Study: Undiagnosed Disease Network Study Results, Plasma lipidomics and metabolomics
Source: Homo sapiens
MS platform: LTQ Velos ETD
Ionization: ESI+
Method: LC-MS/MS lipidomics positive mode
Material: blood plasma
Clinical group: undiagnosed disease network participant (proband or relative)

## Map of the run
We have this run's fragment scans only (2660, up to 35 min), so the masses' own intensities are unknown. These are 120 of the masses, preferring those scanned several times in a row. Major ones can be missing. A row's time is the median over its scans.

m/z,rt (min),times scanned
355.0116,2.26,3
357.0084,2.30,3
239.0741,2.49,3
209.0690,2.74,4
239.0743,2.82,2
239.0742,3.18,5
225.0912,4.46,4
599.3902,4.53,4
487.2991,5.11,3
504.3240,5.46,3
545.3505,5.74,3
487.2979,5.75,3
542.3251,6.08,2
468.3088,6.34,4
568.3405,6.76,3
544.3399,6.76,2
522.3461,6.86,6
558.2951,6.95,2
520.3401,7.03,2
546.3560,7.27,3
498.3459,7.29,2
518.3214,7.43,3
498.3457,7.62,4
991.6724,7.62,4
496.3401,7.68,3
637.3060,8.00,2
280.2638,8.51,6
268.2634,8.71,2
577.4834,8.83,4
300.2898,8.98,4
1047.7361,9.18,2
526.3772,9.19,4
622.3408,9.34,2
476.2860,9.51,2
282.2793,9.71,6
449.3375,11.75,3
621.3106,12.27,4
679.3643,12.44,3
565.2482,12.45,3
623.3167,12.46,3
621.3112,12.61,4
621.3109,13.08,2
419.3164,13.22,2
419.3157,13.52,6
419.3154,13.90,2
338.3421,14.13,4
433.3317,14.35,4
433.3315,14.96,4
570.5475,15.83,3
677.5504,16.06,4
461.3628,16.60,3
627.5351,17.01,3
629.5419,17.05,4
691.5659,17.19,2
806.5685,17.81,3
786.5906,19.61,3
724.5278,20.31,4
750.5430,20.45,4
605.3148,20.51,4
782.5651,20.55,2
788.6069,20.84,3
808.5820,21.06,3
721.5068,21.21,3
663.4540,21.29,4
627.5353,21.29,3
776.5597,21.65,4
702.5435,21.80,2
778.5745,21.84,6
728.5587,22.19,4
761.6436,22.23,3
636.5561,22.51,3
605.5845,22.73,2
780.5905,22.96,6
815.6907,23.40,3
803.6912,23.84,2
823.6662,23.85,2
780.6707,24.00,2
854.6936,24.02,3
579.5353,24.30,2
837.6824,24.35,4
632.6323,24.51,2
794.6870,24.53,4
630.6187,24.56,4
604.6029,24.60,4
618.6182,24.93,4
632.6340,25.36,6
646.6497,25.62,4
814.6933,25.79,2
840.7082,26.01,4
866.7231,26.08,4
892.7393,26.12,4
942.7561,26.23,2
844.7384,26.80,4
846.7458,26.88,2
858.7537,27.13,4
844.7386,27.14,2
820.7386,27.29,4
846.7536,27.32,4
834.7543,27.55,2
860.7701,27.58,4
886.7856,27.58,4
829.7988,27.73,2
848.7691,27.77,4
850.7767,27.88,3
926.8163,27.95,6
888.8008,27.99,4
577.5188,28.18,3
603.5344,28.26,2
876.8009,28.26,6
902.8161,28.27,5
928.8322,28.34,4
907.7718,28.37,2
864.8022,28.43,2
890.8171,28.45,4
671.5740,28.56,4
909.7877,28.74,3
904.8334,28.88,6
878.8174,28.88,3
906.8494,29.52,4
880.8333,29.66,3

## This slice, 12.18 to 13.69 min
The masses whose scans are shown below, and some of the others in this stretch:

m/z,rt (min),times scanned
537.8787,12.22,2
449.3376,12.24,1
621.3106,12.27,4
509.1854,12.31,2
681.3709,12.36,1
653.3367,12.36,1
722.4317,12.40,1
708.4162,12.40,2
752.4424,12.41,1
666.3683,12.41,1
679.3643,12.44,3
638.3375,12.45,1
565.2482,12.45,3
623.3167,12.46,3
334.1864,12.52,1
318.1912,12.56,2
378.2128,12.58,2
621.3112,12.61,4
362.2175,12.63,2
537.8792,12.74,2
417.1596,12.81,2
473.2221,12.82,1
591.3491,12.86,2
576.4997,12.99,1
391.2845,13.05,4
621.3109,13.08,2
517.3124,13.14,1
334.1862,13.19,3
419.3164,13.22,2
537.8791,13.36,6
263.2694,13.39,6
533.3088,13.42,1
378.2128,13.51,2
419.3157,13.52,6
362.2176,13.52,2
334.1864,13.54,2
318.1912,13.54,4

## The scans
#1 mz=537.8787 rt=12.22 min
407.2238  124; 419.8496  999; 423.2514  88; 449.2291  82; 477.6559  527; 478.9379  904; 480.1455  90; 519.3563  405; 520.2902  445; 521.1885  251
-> Reads as inorganic or metal-containing ion. A better scan would help confirm this. (p = 0.78)

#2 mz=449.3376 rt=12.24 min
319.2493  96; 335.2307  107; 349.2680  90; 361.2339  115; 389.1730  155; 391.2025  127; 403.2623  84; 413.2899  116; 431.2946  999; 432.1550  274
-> Best ion formula, uncertain: C26H45N2O4+. A better scan would help confirm this.

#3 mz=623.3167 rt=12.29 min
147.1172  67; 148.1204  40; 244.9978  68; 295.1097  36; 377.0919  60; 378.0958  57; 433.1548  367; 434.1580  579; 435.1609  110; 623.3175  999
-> Best ion formula, uncertain: C33H51O7P2+. The selected precursor is its M+2 isotope peak.

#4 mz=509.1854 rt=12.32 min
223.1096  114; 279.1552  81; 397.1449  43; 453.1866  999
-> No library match. Candidate ion formulas, none certain: C17H34KN4O11+, score 0.09.

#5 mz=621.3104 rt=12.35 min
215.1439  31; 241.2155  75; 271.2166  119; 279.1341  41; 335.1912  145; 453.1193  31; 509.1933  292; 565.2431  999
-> The ion is C33H51O7P2+. A better scan would help confirm this.

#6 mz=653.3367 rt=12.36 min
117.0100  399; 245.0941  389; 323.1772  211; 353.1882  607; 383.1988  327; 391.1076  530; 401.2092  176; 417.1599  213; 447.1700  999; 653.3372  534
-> Best ion formula, uncertain: C34H55O8P2+. (p = 0.57).
Annotated peaks:
  653.3372: precursor
  447.1700: C20H33O7P2+
  417.1599: C19H31O6P2+
  391.1076: C16H25O7P2+
  383.1988: C20H32O5P+
  353.1882: C19H30O4P+
  323.1772: C18H28O3P+
  245.0941: C11H18O4P+

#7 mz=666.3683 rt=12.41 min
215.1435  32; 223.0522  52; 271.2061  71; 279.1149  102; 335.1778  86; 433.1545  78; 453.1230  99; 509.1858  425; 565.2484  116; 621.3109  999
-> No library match. Candidate ion formulas, none certain: C35H58NO7P2+, score 0.45. Neutral losses: C2H7N to 621.3109.

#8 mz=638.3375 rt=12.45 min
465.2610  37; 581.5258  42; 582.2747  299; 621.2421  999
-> Best ion formula, uncertain: C33H54NO7P2+. Another ion of the same compound would help confirm this. Much of the strong signal is not assigned to this ion.

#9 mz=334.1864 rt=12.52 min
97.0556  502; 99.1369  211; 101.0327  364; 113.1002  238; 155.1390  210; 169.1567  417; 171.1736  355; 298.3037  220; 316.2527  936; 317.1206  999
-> The ion is C15H28NO7+. A better scan would help confirm this.

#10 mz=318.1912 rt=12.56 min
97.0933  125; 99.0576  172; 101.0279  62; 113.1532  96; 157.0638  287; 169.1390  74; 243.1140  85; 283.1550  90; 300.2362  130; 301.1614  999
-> Best ion formula, uncertain: C15H28NO6+. A better scan would help confirm this.

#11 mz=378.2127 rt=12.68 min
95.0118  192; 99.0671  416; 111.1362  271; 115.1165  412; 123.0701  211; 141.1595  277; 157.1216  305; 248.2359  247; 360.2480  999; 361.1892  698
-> Best ion formula, uncertain: C17H32NO8+. A better scan would help confirm this.

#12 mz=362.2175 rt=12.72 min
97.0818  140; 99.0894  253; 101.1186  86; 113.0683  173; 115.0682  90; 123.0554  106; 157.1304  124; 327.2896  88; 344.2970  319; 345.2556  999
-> The ion is C17H32NO7+. A better scan would help confirm this.

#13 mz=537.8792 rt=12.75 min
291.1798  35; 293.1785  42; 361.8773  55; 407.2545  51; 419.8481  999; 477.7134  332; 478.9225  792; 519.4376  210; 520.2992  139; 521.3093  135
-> Reads as inorganic or metal-containing ion. A better scan would help confirm this. (p = 0.78)

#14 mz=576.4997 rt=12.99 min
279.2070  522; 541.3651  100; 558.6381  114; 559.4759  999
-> Best ion formula, uncertain: C36H66NO4+. A better scan would help confirm this.

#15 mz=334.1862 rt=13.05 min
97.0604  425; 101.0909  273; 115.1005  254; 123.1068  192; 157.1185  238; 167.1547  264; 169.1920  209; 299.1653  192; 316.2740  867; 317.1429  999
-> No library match. No formula scored well. Small ions: 167.1547 C10H19N2+.

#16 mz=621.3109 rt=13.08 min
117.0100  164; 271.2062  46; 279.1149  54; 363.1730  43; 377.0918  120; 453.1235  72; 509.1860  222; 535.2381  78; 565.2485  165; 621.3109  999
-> [M+H]+ of C33H50O7P2; best candidate, uncertain: CC(C)(C)c1ccc(OP2OCC3(CO2)COP(=O)(Oc2ccc(C(C)(C)C)cc2C(C)(C)C)OC3)c(C(C)(C)C)c1. (p = 0.55).
Candidates for C33H50O7P2 [M+H]+, with the chance of each:
  CC(C)(C)c1ccc(OP2OCC3(CO2)COP(=O)(Oc2ccc(C(C)(C)C)cc2C(C)(C)C)OC3)c(C(C)(C)C)c1 55%
  not listed 45%
Annotated peaks:
  621.3109: precursor
  565.2485: C29H43O7P2+ loss of C4H8
  535.2381: C28H41O6P2+ loss of C5H10O
  509.1860: C25H35O7P2+
  453.1235: C21H27O7P2+
  377.0918: C15H23O7P2+
  363.1730: C20H28O4P+
  279.1149: C15H20O3P+
  271.2062: C19H27O+

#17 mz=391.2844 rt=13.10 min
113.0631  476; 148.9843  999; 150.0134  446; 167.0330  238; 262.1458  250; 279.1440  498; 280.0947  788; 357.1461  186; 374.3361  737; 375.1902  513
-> Best ion formula, uncertain: C24H39O4+. Much of the strong signal is not assigned to this ion.

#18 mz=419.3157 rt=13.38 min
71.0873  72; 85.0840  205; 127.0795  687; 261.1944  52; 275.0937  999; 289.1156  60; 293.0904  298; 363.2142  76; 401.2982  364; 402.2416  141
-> The ion is C26H43O4+. A better scan would help confirm this. Much of the strong signal is not assigned to this ion.

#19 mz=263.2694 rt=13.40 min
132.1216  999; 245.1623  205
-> Best ion formula, uncertain: C14H35N2O2+. A better scan would help confirm this. Much of the strong signal is not assigned to this ion.

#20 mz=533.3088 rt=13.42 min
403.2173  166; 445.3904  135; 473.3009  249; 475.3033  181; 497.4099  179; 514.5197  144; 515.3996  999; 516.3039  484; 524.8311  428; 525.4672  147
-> Best ion formula, uncertain: C28H46NaO8+.

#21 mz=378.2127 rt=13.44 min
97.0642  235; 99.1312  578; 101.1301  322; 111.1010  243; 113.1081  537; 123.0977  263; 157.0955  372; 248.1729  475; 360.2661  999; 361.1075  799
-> Best ion formula, uncertain: C17H32NO8+. A better scan would help confirm this.

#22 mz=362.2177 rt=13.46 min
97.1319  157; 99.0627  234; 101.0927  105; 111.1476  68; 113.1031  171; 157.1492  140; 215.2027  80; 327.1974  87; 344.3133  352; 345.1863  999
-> The ion is C17H32NO7+. A better scan would help confirm this.

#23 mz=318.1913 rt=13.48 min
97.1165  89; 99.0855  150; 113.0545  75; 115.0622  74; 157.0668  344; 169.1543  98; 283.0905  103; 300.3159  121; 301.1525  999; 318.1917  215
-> The ion is C15H28NO6+. A better scan would help confirm this.

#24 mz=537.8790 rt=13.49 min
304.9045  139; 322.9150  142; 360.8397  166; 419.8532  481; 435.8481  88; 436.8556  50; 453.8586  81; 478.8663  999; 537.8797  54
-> Reads as inorganic or metal-containing ion. (p = 0.80)

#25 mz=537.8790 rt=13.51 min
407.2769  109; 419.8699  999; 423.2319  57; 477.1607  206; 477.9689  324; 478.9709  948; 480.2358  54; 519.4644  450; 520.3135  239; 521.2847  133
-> Reads as inorganic or metal-containing ion. A better scan would help confirm this. (p = 0.78)

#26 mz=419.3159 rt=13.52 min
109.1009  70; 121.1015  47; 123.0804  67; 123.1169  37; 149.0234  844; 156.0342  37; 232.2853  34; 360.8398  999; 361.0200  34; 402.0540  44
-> C26H43O4+; most likely C26H42O4 as [M+H]+. No structure assigned.

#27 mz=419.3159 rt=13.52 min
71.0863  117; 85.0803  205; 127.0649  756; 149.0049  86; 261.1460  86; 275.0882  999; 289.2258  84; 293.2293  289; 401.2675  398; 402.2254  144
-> Best ion formula, uncertain: C26H43O4+. Much of the strong signal is not assigned to this ion.

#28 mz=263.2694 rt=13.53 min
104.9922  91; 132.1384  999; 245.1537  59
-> Best ion formula, uncertain: C14H35N2O2+. (p = 0.74).
Annotated peaks:
  132.1384: C7H18NO+

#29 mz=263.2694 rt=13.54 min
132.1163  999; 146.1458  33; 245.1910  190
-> Best ion formula, uncertain: C14H35N2O2+. A better scan would help confirm this. Much of the strong signal is not assigned to this ion.

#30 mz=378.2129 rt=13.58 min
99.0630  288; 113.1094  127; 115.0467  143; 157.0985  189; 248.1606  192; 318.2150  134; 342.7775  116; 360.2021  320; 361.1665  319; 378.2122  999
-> Best ion formula, uncertain: C17H32NO8+. A better scan would help confirm this.

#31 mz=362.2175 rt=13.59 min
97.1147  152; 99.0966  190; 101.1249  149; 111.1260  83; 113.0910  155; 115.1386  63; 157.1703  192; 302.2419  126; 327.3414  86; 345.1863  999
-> The ion is C17H32NO7+. A better scan would help confirm this.

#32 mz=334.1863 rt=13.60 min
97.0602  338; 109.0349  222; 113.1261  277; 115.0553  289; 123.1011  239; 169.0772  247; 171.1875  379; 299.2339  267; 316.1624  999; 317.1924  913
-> The ion is C15H28NO7+. A better scan would help confirm this.

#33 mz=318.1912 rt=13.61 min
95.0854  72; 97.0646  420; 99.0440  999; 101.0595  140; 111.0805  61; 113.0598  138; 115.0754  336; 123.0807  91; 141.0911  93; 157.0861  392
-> C15H28NO6+; most likely C15H24O6 as [M+NH4]+. No structure assigned. (p = 0.87).
Candidates for C15H24O6 [M+NH4]+, with the chance of each:
  CC=COC1C(C2COC(C)(C)O2)OC2OC(C)(C)OC21 11%
  not listed 89%
Annotated peaks:
  157.0861: C8H13O3+
  141.0911: C8H13O2+
  123.0807: C8H11O+
  115.0754: C6H11O2+
  113.0598: C6H9O2+
  111.0805: C7H11O+
  101.0595: C5H9O2+
  99.0440: C5H7O2+
  97.0646: C6H9O+
  95.0854: C7H11+

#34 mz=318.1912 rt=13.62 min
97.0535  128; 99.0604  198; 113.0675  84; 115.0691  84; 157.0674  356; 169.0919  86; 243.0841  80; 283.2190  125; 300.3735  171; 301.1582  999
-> The ion is C15H28NO6+. A better scan would help confirm this. Much of the strong signal is not assigned to this ion.

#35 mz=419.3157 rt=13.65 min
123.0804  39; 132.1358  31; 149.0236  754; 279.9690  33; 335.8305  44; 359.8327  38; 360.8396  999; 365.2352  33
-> C26H43O4+; most likely C26H42O4 as [M+H]+. No structure assigned.

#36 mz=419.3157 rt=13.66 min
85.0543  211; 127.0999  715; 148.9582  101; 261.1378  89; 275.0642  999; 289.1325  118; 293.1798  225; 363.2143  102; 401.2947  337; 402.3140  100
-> The ion is C26H43O4+. A better scan would help confirm this. Much of the strong signal is not assigned to this ion.

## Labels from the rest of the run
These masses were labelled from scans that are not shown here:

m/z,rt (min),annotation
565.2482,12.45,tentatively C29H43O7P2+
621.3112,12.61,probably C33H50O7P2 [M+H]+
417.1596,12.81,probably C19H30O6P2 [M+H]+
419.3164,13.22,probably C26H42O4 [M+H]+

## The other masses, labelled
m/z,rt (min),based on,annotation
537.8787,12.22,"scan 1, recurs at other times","probably an inorganic or metal-containing ion (perhaps background, or a peak's tail)"
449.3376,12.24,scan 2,tentatively C26H45N2O4+
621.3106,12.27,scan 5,probably C33H51O7P2+
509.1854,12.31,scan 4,not assigned
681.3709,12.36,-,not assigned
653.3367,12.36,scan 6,tentatively C34H55O8P2+
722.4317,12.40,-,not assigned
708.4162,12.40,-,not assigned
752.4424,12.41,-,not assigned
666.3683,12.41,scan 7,not assigned
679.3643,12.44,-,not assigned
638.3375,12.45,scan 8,tentatively C33H54NO7P2+ (the spectrum may be mixed)
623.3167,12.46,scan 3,perhaps an isotope peak of C33H51O7P2+
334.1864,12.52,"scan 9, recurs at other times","probably C15H28NO7+ (perhaps background, or a peak's tail)"
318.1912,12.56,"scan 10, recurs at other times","tentatively C15H28NO6+ (perhaps background, or a peak's tail)"
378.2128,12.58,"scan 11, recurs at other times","tentatively C17H32NO8+ (perhaps background, or a peak's tail)"
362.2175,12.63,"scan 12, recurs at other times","probably C17H32NO7+ (perhaps background, or a peak's tail)"
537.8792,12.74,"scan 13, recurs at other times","probably an inorganic or metal-containing ion (perhaps background, or a peak's tail)"
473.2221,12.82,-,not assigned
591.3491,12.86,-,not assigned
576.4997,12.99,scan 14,tentatively C36H66NO4+
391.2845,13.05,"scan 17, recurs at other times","tentatively C24H39O4+ (the spectrum may be mixed) (perhaps background, or a peak's tail)"
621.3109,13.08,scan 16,"tentatively CC(C)(C)c1ccc(OP2OCC3(CO2)COP(=O)(Oc2ccc(C(C)(C)C)cc2C(C)(C)C)OC3)c(C(C)(C)C)c1, C33H50O7P2 [M+H]+, usually a lab contaminant"
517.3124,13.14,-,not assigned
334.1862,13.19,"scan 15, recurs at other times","not assigned (perhaps background, or a peak's tail)"
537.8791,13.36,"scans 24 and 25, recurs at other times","probably an inorganic or metal-containing ion (perhaps background, or a peak's tail)"
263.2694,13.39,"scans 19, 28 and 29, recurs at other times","tentatively C14H35N2O2+ (the spectrum may be mixed) (perhaps background, or a peak's tail)"
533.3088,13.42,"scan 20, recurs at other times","tentatively C28H46NaO8+ (perhaps background, or a peak's tail)"
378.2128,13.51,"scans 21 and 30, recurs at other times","tentatively C17H32NO8+ (perhaps background, or a peak's tail)"
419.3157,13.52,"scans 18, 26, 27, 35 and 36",probably C26H42O4 [M+H]+
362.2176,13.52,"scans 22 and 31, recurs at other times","probably C17H32NO7+ (perhaps background, or a peak's tail)"
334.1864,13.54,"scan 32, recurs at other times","probably C15H28NO7+ (perhaps background, or a peak's tail)"
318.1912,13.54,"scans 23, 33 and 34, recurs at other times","probably C15H24O6 [M+NH4]+ (perhaps background, or a peak's tail)"